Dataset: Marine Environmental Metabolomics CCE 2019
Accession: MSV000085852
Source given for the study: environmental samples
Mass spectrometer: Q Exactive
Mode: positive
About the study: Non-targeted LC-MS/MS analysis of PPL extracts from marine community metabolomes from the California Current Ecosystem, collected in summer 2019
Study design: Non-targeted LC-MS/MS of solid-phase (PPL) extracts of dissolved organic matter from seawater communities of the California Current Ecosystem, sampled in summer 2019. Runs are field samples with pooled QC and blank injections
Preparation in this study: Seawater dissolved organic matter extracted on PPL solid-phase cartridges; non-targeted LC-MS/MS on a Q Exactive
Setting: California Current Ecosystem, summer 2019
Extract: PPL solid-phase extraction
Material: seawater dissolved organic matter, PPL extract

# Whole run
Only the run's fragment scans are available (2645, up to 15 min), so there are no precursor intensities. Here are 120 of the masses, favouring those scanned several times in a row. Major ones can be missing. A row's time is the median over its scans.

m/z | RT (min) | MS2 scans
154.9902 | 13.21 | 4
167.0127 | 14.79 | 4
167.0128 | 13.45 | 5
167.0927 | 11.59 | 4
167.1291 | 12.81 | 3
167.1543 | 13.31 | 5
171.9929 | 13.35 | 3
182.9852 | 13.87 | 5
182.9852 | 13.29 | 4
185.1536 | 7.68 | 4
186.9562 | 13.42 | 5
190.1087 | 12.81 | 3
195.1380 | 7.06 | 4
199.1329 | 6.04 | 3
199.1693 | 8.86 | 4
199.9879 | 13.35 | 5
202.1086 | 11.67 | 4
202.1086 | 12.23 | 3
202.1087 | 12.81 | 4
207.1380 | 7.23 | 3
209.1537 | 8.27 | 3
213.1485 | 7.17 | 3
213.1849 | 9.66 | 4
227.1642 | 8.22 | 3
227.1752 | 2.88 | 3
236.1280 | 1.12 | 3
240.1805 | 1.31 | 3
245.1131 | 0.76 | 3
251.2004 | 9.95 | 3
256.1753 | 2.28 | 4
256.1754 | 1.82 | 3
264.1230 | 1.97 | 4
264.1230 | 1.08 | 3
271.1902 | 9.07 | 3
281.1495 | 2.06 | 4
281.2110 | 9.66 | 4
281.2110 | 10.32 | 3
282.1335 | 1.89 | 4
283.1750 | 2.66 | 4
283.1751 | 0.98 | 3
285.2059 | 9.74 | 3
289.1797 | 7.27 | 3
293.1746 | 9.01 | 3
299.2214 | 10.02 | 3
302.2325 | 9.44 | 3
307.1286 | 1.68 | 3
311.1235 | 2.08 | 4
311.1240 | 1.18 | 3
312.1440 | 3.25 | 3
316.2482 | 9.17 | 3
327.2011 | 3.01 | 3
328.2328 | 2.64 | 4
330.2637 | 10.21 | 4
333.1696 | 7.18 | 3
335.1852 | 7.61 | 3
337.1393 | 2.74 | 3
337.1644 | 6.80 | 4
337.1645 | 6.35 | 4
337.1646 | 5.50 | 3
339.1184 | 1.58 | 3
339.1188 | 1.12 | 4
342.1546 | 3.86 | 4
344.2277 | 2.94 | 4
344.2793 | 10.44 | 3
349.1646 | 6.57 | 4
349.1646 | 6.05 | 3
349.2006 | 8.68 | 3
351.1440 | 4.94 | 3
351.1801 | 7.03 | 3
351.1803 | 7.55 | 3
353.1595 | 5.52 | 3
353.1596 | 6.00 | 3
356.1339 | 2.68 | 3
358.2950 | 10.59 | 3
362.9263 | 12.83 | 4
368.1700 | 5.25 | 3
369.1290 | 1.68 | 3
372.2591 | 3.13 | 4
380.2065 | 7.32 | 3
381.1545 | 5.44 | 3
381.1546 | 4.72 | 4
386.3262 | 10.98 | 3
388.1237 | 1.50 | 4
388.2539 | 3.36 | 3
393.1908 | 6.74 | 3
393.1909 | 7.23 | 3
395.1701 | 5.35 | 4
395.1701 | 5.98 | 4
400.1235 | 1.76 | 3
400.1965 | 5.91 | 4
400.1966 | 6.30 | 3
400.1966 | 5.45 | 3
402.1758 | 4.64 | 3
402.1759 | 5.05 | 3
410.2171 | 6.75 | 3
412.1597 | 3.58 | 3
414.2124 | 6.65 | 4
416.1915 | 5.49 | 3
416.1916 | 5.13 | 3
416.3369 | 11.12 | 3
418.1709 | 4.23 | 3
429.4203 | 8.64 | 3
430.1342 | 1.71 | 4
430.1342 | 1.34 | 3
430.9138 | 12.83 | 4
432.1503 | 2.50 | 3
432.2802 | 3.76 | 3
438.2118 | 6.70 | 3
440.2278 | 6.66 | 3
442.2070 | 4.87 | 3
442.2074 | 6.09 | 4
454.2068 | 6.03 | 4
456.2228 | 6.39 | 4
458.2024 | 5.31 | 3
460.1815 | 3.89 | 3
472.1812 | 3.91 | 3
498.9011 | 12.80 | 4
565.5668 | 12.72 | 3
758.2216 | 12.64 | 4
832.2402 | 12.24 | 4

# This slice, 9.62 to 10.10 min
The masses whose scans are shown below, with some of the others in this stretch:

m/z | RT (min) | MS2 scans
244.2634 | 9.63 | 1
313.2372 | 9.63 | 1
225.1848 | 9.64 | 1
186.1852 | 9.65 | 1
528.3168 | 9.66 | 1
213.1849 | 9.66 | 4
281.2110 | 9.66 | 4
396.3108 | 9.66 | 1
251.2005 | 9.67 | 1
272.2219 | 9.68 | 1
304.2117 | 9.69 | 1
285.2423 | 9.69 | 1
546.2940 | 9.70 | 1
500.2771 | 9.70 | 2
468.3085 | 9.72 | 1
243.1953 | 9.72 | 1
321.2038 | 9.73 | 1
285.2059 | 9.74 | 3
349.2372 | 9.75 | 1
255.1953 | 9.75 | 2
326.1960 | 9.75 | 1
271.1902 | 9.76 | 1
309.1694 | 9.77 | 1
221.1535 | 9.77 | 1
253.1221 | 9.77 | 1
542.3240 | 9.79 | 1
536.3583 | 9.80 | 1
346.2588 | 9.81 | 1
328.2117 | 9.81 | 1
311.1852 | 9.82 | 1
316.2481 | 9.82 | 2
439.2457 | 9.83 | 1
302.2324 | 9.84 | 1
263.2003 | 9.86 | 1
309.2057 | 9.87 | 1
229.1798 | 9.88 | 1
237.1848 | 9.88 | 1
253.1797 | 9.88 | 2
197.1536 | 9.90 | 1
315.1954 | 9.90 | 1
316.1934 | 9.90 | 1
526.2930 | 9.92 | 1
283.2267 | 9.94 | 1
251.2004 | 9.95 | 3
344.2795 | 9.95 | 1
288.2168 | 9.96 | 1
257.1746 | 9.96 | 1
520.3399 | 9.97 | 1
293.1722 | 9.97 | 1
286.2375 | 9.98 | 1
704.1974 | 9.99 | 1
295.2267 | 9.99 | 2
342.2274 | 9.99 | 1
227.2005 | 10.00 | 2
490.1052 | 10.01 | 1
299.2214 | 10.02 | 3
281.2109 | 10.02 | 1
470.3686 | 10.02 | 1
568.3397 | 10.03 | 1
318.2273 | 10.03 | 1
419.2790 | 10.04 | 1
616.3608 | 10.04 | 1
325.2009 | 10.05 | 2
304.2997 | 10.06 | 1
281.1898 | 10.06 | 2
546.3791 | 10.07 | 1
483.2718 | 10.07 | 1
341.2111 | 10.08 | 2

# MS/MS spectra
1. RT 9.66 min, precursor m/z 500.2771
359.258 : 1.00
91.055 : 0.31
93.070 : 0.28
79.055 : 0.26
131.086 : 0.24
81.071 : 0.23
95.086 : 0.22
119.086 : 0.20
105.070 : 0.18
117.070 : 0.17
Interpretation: Level 3: LPE 20:5 | C25H42NO7P | [M+H]+.
Peak formulas, by exact mass:
- m/z 79.055 C6H7+
- m/z 81.071 C6H9+
- m/z 91.055 C7H7+
- m/z 93.070 C7H9+
- m/z 95.086 C7H11+
- m/z 105.070 C8H9+
- m/z 117.070 C9H9+
- m/z 119.086 C9H11+
- m/z 131.086 C10H11+

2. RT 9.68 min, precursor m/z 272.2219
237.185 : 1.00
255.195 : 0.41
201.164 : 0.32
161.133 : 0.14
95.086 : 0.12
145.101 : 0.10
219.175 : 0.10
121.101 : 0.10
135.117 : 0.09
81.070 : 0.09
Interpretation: Ion C15H30NO3+, likely [M+NH4]+ of C15H26O3; structure open. Confidence 0.98.
Peak formulas, by exact mass:
- m/z 81.070 C6H9+
- m/z 95.086 C7H11+
- m/z 135.117 C10H15+
- m/z 161.133 C12H17+
- m/z 201.164 C15H21+
- m/z 219.175 C15H23O+ loss of 2 H2O + NH3
- m/z 237.185 C15H25O2+ loss of H2O + NH3
- m/z 255.195 C15H27O3+ loss of NH3

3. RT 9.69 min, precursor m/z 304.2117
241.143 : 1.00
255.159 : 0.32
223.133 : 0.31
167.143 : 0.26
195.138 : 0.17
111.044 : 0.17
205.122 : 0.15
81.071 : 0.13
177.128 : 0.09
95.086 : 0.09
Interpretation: Ion C15H30NO5+, likely [M+NH4]+ of C15H26O5; structure open. Confidence 0.97.
Peak formulas, by exact mass:
- m/z 81.071 C6H9+
- m/z 95.086 C7H11+
- m/z 111.044 C6H7O2+
- m/z 167.143 C11H19O+
- m/z 177.128 C12H17O+
- m/z 195.138 C12H19O2+
- m/z 205.122 C13H17O2+
- m/z 223.133 C13H19O3+
- m/z 241.143 C13H21O4+
- m/z 255.159 C14H23O4+

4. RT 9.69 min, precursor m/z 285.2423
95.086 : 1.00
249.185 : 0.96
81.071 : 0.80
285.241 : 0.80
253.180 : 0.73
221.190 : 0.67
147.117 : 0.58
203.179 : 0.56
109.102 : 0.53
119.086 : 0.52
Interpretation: By mass alone: 109.102 C8H13+, 95.086 C7H11+, 81.071 C6H9+.

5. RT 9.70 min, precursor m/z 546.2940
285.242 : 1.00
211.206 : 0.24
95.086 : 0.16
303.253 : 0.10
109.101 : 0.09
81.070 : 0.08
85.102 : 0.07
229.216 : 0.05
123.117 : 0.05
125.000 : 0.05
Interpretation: Tentatively the lipid SQMG 14:0 (C23H44O11S, [M+NH4]+). Confidence 0.67.
Peak formulas, by exact mass:
- m/z 81.070 C6H9+
- m/z 85.102 C6H13+
- m/z 95.086 C7H11+
- m/z 109.101 C8H13+
- m/z 123.117 C9H15+
- m/z 211.206 C14H27O+
- m/z 229.216 C14H29O2+
- m/z 285.242 C17H33O3+

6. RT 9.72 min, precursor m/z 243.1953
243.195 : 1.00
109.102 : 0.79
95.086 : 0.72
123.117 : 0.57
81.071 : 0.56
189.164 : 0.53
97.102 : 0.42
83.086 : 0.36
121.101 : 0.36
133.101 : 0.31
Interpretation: Level 3: related to the [M+H-H2O]+ ion of Brassylic acid, O=C(O)CCCCCCCCCCCC(=O)O, with +CH4 (+16.0313 Da). Ion formula C14H27O3+. The formula is firmer than the structure.
Peak formulas, by exact mass:
- m/z 81.071 C6H9+
- m/z 83.086 C6H11+
- m/z 95.086 C7H11+
- m/z 97.102 C7H13+
- m/z 109.102 C8H13+
- m/z 123.117 C9H15+
- m/z 189.164 C14H21+ loss of 3 H2O
- m/z 243.195 C14H27O3+ precursor

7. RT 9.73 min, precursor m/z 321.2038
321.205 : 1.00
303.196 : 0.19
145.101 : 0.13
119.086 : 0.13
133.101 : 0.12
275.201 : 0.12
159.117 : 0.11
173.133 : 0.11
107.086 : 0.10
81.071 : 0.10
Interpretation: Tentative composition C17H30NaO4+. Another ion of the same compound would help confirm this. Confidence 0.86.
Peak formulas, by exact mass:
- m/z 81.071 C6H9+
- m/z 107.086 C8H11+
- m/z 119.086 C9H11+
- m/z 159.117 C12H15+
- m/z 173.133 C13H17+
- m/z 321.205 C17H30NaO4+ precursor

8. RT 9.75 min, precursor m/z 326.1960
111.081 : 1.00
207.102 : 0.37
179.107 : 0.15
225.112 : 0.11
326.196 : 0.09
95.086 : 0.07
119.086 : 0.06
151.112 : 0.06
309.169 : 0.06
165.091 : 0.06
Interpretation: Ion C17H28NO5+, likely [M+NH4]+ of C17H24O5; structure open. Confidence 0.80.
Peak formulas, by exact mass:
- m/z 95.086 C7H11+
- m/z 111.081 C7H11O+
- m/z 119.086 C9H11+
- m/z 151.112 C10H15O+
- m/z 165.091 C10H13O2+
- m/z 179.107 C11H15O2+
- m/z 207.102 C12H15O3+
- m/z 225.112 C12H17O4+
- m/z 326.196 C17H28NO5+ precursor

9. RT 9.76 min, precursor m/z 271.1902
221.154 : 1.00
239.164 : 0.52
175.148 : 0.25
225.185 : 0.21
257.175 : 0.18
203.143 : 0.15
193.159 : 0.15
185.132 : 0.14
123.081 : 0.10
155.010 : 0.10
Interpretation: Tentatively the lipid FA 14:2;O2 methyl ester (C15H26O4, [M+H]+). Confidence 0.53.
Peak formulas, by exact mass:
- m/z 123.081 C8H11O+
- m/z 175.148 C13H19+
- m/z 185.132 C14H17+
- m/z 193.159 C13H21O+ loss of C2H6O3
- m/z 203.143 C14H19O+
- m/z 221.154 C14H21O2+
- m/z 225.185 C14H25O2+ loss of CH2O2
- m/z 239.164 C14H23O3+ loss of CH4O
- m/z 257.175 C14H25O4+ loss of CH2

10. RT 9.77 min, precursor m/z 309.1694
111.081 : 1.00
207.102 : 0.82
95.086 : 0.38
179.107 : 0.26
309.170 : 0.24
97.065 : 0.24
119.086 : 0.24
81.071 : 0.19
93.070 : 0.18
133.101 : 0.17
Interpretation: Appears at about the same time as scan 8, and the two masses fit one molecule, C17H24O5, as [M+NH4]+ there and [M+H]+ here. So this ion is probably C17H25O5+.
Peak formulas, by exact mass:
- m/z 81.071 C6H9+
- m/z 93.070 C7H9+
- m/z 95.086 C7H11+
- m/z 97.065 C6H9O+
- m/z 111.081 C7H11O+
- m/z 119.086 C9H11+
- m/z 179.107 C11H15O2+
- m/z 207.102 C12H15O3+
- m/z 309.170 C17H25O5+ precursor

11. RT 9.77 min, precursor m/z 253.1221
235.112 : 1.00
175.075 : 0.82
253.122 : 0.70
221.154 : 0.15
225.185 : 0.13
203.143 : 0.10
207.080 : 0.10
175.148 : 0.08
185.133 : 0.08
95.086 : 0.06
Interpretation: Ion C17H17O2+, likely [M+H]+ of C17H16O2; structure open. Confidence 0.95.
Peak formulas, by exact mass:
- m/z 95.086 C7H11+
- m/z 175.075 C11H11O2+ loss of C6H6
- m/z 207.080 C15H11O+ loss of C2H6O
- m/z 235.112 C17H15O+ loss of H2O
- m/z 253.122 C17H17O2+ precursor

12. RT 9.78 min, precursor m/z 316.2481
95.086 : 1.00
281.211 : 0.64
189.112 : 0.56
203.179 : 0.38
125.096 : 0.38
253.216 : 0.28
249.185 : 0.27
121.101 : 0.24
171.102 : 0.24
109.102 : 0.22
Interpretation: The ion is C17H34NO4+. Confidence 1.00.
Peak formulas, by exact mass:
- m/z 95.086 C7H11+
- m/z 109.102 C8H13+
- m/z 125.096 C8H13O+
- m/z 171.102 C9H15O3+
- m/z 189.112 C9H17O4+
- m/z 203.179 C15H23+
- m/z 249.185 C16H25O2+
- m/z 253.216 C16H29O2+ loss of CH5NO2
- m/z 281.211 C17H29O3+ loss of H2O + NH3

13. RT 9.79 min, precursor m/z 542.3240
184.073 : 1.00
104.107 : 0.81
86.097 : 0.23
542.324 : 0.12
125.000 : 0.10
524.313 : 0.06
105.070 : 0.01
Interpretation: Lipid: LPC 20:5 (C28H48NO7P, [M+H]+).
Peak formulas, by exact mass:
- m/z 86.097 C5H12N+
- m/z 104.107 C5H14NO+
- m/z 125.000 C2H6O4P+
- m/z 184.073 C5H15NO4P+
- m/z 542.324 C28H49NO7P+ precursor

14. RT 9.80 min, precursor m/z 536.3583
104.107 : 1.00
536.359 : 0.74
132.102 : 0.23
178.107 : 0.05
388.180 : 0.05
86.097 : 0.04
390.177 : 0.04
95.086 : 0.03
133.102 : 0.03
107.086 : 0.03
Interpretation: The ion is C30H50NO7+. This scan alone may not settle the call. Confidence 0.92.
Peak formulas, by exact mass:
- m/z 86.097 C5H12N+
- m/z 104.107 C5H14NO+
- m/z 132.102 C6H14NO2+
- m/z 178.107 C7H16NO4+
- m/z 536.359 C30H50NO7+ precursor

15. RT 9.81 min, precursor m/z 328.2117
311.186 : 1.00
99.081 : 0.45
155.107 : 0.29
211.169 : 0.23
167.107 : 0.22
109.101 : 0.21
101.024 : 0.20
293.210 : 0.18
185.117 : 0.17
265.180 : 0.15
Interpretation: The ion is C17H30NO5+. Confidence 0.99.
Peak formulas, by exact mass:
- m/z 99.081 C6H11O+
- m/z 101.024 C4H5O3+
- m/z 109.101 C8H13+
- m/z 155.107 C9H15O2+
- m/z 167.107 C10H15O2+
- m/z 185.117 C10H17O3+
- m/z 211.169 C13H23O2+
- m/z 265.180 C16H25O3+ loss of CH5NO2
- m/z 311.186 C17H27O5+ loss of NH3

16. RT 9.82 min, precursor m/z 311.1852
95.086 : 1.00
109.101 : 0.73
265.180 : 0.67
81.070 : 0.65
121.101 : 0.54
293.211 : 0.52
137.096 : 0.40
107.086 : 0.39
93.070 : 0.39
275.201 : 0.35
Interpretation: The ion is C17H27O5+. Confidence 1.00.
Peak formulas, by exact mass:
- m/z 81.070 C6H9+
- m/z 93.070 C7H9+
- m/z 95.086 C7H11+
- m/z 107.086 C8H11+
- m/z 109.101 C8H13+
- m/z 137.096 C9H13O+
- m/z 265.180 C16H25O3+ loss of CH2O2

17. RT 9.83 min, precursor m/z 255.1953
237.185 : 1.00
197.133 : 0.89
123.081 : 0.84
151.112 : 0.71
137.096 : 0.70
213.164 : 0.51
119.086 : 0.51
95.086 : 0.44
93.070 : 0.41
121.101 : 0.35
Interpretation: Elutes with scan 2, and together they fit one molecule, C15H26O3, as [M+NH4]+ there and [M+H]+ here. That would make the ion C15H27O3+.
Peak formulas, by exact mass:
- m/z 93.070 C7H9+
- m/z 95.086 C7H11+
- m/z 119.086 C9H11+
- m/z 123.081 C8H11O+
- m/z 137.096 C9H13O+
- m/z 151.112 C10H15O+
- m/z 237.185 C15H25O2+ loss of H2O

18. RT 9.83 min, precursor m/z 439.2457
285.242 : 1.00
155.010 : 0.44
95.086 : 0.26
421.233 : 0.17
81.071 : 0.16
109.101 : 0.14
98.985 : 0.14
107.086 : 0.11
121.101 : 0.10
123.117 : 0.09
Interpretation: Probably LPG 14:0, C20H41O9P, as [M+H-H2O]+. Confidence 0.71.
Peak formulas, by exact mass:
- m/z 81.071 C6H9+
- m/z 95.086 C7H11+
- m/z 98.985 H4O4P+
- m/z 107.086 C8H11+
- m/z 109.101 C8H13+
- m/z 123.117 C9H15+
- m/z 155.010 C3H8O5P+
- m/z 285.242 C17H33O3+

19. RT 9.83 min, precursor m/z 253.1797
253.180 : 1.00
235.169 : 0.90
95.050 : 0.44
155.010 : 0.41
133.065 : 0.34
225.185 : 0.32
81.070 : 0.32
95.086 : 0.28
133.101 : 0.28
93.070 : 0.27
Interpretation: The ion is C15H25O3+. Confidence 1.00.
Peak formulas, by exact mass:
- m/z 81.070 C6H9+
- m/z 93.070 C7H9+
- m/z 95.050 C6H7O+
- m/z 95.086 C7H11+
- m/z 133.065 C9H9O+
- m/z 225.185 C14H25O2+ loss of CO
- m/z 235.169 C15H23O2+ loss of H2O
- m/z 253.180 C15H25O3+ precursor

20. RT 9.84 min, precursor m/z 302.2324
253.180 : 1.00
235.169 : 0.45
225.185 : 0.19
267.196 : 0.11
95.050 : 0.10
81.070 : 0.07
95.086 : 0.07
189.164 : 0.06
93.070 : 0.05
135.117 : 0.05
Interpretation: Ion C16H32NO4+, likely [M+NH4]+ of C16H28O4; structure open. Confidence 0.97.
Peak formulas, by exact mass:
- m/z 81.070 C6H9+
- m/z 93.070 C7H9+
- m/z 95.050 C6H7O+
- m/z 95.086 C7H11+
- m/z 135.117 C10H15+
- m/z 189.164 C14H21+
- m/z 225.185 C14H25O2+ loss of C2H7NO2
- m/z 235.169 C15H23O2+
- m/z 253.180 C15H25O3+
- m/z 267.196 C16H27O3+ loss of H2O + NH3

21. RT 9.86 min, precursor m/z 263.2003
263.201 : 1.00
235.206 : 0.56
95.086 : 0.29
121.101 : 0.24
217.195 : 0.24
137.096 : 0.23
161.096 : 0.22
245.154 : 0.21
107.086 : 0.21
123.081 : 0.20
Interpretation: The ion is C17H27O2+. May be an in-source fragment. Confidence 1.00.
Peak formulas, by exact mass:
- m/z 95.086 C7H11+
- m/z 107.086 C8H11+
- m/z 123.081 C8H11O+
- m/z 137.096 C9H13O+
- m/z 161.096 C11H13O+
- m/z 217.195 C16H25+ loss of CH2O2
- m/z 235.206 C16H27O+ loss of CO
- m/z 263.201 C17H27O2+ precursor

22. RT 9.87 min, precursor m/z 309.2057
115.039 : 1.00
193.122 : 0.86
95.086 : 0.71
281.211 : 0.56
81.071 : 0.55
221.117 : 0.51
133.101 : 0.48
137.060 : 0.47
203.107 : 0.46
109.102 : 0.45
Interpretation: The ion is C18H29O4+. Confidence 0.99.
Peak formulas, by exact mass:
- m/z 81.071 C6H9+
- m/z 95.086 C7H11+
- m/z 109.102 C8H13+
- m/z 115.039 C5H7O3+
- m/z 137.060 C8H9O2+
- m/z 193.122 C12H17O2+
- m/z 281.211 C17H29O3+ loss of CO

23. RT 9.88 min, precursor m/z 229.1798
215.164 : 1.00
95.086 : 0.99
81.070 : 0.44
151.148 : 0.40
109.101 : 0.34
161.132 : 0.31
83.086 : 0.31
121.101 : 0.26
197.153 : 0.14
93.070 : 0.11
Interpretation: Ion C13H25O3+, likely [M+H]+ of C13H24O3; structure open. Confidence 0.99. Class: Fatty Acyls.
Peak formulas, by exact mass:
- m/z 81.070 C6H9+
- m/z 83.086 C6H11+
- m/z 93.070 C7H9+
- m/z 95.086 C7H11+
- m/z 109.101 C8H13+
- m/z 151.148 C11H19+ loss of C2H6O3
- m/z 161.132 C12H17+
- m/z 197.153 C12H21O2+ loss of CH4O
- m/z 215.164 C12H23O3+ loss of CH2

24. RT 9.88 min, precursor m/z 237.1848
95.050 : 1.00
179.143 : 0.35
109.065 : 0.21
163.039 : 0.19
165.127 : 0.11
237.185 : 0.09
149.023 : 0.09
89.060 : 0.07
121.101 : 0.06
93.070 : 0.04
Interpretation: The ion is C15H25O2+. Confidence 1.00.
Peak formulas, by exact mass:
- m/z 93.070 C7H9+
- m/z 95.050 C6H7O+
- m/z 109.065 C7H9O+
- m/z 165.127 C11H17O+ loss of C4H8O
- m/z 179.143 C12H19O+ loss of C3H6O
- m/z 237.185 C15H25O2+ precursor

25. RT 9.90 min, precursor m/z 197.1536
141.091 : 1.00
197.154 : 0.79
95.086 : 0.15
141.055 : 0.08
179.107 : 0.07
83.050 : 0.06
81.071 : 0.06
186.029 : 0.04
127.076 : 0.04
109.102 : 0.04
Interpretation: Ion C12H21O2+, likely [M+H]+ of C12H20O2; structure open. Confidence 0.90.
Peak formulas, by exact mass:
- m/z 81.071 C6H9+
- m/z 83.050 C5H7O+
- m/z 95.086 C7H11+
- m/z 127.076 C7H11O2+ loss of C5H10
- m/z 141.091 C8H13O2+ loss of C4H8
- m/z 197.154 C12H21O2+ precursor

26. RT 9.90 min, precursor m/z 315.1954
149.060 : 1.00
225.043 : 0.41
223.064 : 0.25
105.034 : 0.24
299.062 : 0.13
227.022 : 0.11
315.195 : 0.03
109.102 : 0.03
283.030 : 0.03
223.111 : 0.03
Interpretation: The ion is C20H27O3+. Confidence 1.00.
Peak formulas, by exact mass:
- m/z 105.034 C7H5O+
- m/z 149.060 C9H9O2+
- m/z 315.195 C20H27O3+ precursor

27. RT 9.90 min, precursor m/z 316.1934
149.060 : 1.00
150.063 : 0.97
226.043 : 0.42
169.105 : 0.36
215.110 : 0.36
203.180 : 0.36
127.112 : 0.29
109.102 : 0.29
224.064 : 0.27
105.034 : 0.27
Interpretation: Ion C16H30NO3S+, likely [M+H]+ of C16H29NO3S; structure open. This scan alone may not settle the call. Confidence 0.87.
Peak formulas, by exact mass:
- m/z 105.034 C7H5O+
- m/z 109.102 C8H13+
- m/z 127.112 C8H15O+
- m/z 149.060 C9H9O2+
- m/z 169.105 C10H17S+
- m/z 203.180 C15H23+
- m/z 215.110 C11H19O2S+

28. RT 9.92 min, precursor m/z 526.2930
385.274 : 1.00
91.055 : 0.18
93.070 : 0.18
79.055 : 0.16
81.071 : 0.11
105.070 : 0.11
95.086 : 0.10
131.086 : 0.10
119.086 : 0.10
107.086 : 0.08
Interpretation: Fragments are those of a lysophosphatidylethanolamine. Mass fits LPE 22:6, C27H44NO7P, as [M+H]+. Double-bond position and branching are not determined.
Peak formulas, by exact mass:
- m/z 79.055 C6H7+
- m/z 81.071 C6H9+
- m/z 91.055 C7H7+
- m/z 93.070 C7H9+
- m/z 95.086 C7H11+
- m/z 105.070 C8H9+
- m/z 107.086 C8H11+
- m/z 119.086 C9H11+
- m/z 131.086 C10H11+
- m/z 385.274 C25H37O3+

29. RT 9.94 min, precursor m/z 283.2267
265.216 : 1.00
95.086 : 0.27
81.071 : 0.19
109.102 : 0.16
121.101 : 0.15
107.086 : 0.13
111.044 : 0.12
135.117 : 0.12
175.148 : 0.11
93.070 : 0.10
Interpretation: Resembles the [M+H]+ spectrum of FA 18:2;O (m/z 297.2424); the precursor differs by -CH2. Ion C17H31O3+, neutral C17H30O3. Treat the relationship as a lead only.
Peak formulas, by exact mass:
- m/z 81.071 C6H9+
- m/z 93.070 C7H9+
- m/z 95.086 C7H11+
- m/z 107.086 C8H11+
- m/z 109.102 C8H13+
- m/z 135.117 C10H15+
- m/z 265.216 C17H29O2+ loss of H2O

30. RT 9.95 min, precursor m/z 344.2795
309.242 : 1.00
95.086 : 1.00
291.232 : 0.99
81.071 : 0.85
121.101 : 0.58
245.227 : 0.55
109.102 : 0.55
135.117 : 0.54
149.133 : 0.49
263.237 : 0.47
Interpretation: Ion C19H38NO4+, likely [M+NH4]+ of C19H34O4; structure open. Confidence 0.95.
Peak formulas, by exact mass:
- m/z 81.071 C6H9+
- m/z 95.086 C7H11+
- m/z 109.102 C8H13+
- m/z 135.117 C10H15+
- m/z 149.133 C11H17+
- m/z 245.227 C18H29+
- m/z 263.237 C18H31O+
- m/z 291.232 C19H31O2+ loss of 2 H2O + NH3

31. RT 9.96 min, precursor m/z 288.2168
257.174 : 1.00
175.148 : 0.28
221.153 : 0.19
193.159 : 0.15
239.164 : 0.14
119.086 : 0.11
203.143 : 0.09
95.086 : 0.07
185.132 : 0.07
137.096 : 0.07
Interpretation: Ion C15H30NO4+, likely [M+NH4]+ of C15H26O4; structure open.

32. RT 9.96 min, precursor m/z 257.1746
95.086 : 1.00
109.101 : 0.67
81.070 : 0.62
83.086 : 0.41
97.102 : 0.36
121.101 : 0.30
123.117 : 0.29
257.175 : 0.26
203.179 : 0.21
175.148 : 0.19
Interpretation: The ion is C14H25O4+. Confidence 1.00. Class: Fatty Acyls.
Peak formulas, by exact mass:
- m/z 81.070 C6H9+
- m/z 83.086 C6H11+
- m/z 95.086 C7H11+
- m/z 97.102 C7H13+
- m/z 109.101 C8H13+
- m/z 123.117 C9H15+
- m/z 175.148 C13H19+
- m/z 257.175 C14H25O4+ precursor

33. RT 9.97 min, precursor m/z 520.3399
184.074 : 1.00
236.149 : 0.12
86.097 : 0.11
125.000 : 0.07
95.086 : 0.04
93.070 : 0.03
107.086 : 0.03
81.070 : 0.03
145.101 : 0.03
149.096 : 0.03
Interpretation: [M+H]+ of LPC 18:2, C26H50NO7P (rule-based lipid annotation).
Peak formulas, by exact mass:
- m/z 86.097 C5H12N+
- m/z 125.000 C2H6O4P+
- m/z 184.074 C5H15NO4P+

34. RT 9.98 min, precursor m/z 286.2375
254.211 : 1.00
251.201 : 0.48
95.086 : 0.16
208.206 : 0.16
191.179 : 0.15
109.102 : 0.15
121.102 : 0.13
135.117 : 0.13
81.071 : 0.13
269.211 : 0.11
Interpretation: Ion C16H32NO3+, likely [M+H]+ of C16H31NO3; structure open. Confidence 0.96.
Peak formulas, by exact mass:
- m/z 81.071 C6H9+
- m/z 95.086 C7H11+
- m/z 109.102 C8H13+
- m/z 135.117 C10H15+
- m/z 191.179 C14H23+
- m/z 208.206 C14H26N+ loss of C2H6O3
- m/z 251.201 C16H27O2+ loss of H2O + NH3
- m/z 254.211 C15H28NO2+ loss of CH4O
- m/z 269.211 C16H29O3+ loss of NH3

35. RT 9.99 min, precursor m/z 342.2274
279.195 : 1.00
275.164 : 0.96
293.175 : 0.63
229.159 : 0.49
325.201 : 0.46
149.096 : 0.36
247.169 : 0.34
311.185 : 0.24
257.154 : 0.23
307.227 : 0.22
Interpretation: Ion C18H32NO5+, likely [M+NH4]+ of C18H28O5; structure open. Confidence 0.99.
Peak formulas, by exact mass:
- m/z 149.096 C10H13O+
- m/z 229.159 C16H21O+
- m/z 247.169 C16H23O2+
- m/z 257.154 C17H21O2+
- m/z 275.164 C17H23O3+
- m/z 279.195 C17H27O3+ loss of CH5NO2
- m/z 293.175 C17H25O4+
- m/z 311.185 C17H27O5+ loss of CH5N
- m/z 325.201 C18H29O5+ loss of NH3

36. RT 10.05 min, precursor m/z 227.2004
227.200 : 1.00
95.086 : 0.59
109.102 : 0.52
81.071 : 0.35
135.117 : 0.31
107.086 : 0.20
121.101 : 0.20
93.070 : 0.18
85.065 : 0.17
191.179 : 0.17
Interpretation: The ion is C14H27O2+. Confidence 1.00.
Peak formulas, by exact mass:
- m/z 81.071 C6H9+
- m/z 85.065 C5H9O+
- m/z 93.070 C7H9+
- m/z 95.086 C7H11+
- m/z 107.086 C8H11+
- m/z 109.102 C8H13+
- m/z 191.179 C14H23+ loss of 2 H2O
- m/z 227.200 C14H27O2+ precursor

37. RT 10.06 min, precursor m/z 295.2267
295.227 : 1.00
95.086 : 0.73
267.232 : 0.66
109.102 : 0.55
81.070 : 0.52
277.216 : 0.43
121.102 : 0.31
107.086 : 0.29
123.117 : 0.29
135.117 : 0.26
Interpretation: The ion is C18H31O3+. Confidence 1.00.
Peak formulas, by exact mass:
- m/z 81.070 C6H9+
- m/z 95.086 C7H11+
- m/z 107.086 C8H11+
- m/z 109.102 C8H13+
- m/z 123.117 C9H15+
- m/z 135.117 C10H15+
- m/z 295.227 C18H31O3+ precursor

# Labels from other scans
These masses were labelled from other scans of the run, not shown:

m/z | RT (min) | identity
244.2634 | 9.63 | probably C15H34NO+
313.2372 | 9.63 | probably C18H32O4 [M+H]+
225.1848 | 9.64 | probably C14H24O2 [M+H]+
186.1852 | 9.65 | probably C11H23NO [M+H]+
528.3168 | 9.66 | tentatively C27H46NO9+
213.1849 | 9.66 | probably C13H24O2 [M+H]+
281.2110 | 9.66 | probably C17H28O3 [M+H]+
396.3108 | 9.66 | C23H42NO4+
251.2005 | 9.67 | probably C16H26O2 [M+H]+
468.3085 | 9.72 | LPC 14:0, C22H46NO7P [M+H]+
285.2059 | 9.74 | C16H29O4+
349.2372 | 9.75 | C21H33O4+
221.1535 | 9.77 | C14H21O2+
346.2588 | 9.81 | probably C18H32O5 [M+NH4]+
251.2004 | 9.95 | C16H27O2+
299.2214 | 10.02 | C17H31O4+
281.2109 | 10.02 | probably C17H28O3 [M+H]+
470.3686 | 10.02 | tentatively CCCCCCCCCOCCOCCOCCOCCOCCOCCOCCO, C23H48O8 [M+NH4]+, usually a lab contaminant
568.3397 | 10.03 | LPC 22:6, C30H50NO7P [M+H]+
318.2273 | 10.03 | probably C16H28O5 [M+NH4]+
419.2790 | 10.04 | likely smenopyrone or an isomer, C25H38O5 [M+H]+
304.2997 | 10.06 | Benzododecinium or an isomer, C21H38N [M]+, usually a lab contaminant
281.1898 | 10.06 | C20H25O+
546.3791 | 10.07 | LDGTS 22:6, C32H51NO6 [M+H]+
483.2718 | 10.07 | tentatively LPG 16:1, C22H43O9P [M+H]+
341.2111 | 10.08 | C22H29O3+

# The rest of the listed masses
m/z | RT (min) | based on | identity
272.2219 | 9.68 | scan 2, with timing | probably [M+NH4]+ of the molecule that gives 255.1953 (C15H26O3)
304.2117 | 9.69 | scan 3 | probably C15H26O5 [M+NH4]+
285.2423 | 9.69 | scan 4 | unknown
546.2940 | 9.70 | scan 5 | tentatively SQMG 14:0, C23H44O11S [M+NH4]+
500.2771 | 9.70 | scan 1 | LPE 20:5, C25H42NO7P [M+H]+
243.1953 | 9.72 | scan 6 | C14H27O3+
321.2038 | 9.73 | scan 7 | tentatively C17H30NaO4+
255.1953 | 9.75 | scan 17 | probably C15H26O3 [M+H]+
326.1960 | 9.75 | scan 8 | probably C17H24O5 [M+NH4]+
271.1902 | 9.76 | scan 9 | tentatively FA 14:2;O2 methyl ester, C15H26O4 [M+H]+
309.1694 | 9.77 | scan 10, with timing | probably [M+H]+ of the molecule that gives 326.1960 (C17H24O5)
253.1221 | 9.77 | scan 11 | probably C17H16O2 [M+H]+
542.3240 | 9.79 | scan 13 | LPC 20:5, C28H48NO7P [M+H]+
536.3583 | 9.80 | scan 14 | probably C30H50NO7+
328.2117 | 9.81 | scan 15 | C17H30NO5+
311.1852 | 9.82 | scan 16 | C17H27O5+
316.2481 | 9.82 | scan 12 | C17H34NO4+
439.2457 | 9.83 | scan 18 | likely LPG 14:0, C20H41O9P [M+H-H2O]+
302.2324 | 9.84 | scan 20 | probably C16H28O4 [M+NH4]+
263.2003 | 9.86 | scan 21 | C17H27O2+
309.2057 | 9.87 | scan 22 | C18H29O4+
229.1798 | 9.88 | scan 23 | probably C13H24O3 [M+H]+
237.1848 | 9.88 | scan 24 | C15H25O2+
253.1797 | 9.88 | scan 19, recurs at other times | C15H25O3+ (perhaps background, or a peak's tail)
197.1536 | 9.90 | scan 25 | probably C12H20O2 [M+H]+
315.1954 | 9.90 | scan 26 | C20H27O3+
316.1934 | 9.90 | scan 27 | probably C16H29NO3S [M+H]+
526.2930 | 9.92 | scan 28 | LPE 22:6, C27H44NO7P [M+H]+
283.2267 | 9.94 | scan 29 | probably C17H30O3 [M+H]+
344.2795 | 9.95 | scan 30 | probably C19H34O4 [M+NH4]+
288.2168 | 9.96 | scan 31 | probably C15H26O4 [M+NH4]+
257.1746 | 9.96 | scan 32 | C14H25O4+
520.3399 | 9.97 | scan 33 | LPC 18:2, C26H50NO7P [M+H]+
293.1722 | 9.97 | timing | probably [M+Na]+ of the molecule that gives 288.2168 (C15H26O4)
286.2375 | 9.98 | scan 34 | probably C16H31NO3 [M+H]+, in a PEG-type series, so probably a contaminant
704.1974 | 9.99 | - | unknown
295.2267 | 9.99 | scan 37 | C18H31O3+
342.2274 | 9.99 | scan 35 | probably C18H28O5 [M+NH4]+
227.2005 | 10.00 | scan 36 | C14H27O2+
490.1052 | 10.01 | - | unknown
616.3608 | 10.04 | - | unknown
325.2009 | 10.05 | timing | probably [M+H]+ of the molecule that gives 342.2274 (C18H28O5)

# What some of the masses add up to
- At 9.75 min, 2 masses probably come from one molecule, C15H26O3: 255.1953 [M+H]+ and 272.2219 [M+NH4]+.
- At 9.75 min, 2 masses probably come from one molecule, C17H24O5: 326.1960 [M+NH4]+ and 309.1694 [M+H]+.
- At 9.96 min, 2 masses probably come from one molecule, C15H26O4: 288.2168 [M+NH4]+ and 293.1722 [M+Na]+.
- At 9.99 min, 2 masses probably come from one molecule, C18H28O5: 342.2274 [M+NH4]+ and 325.2009 [M+H]+.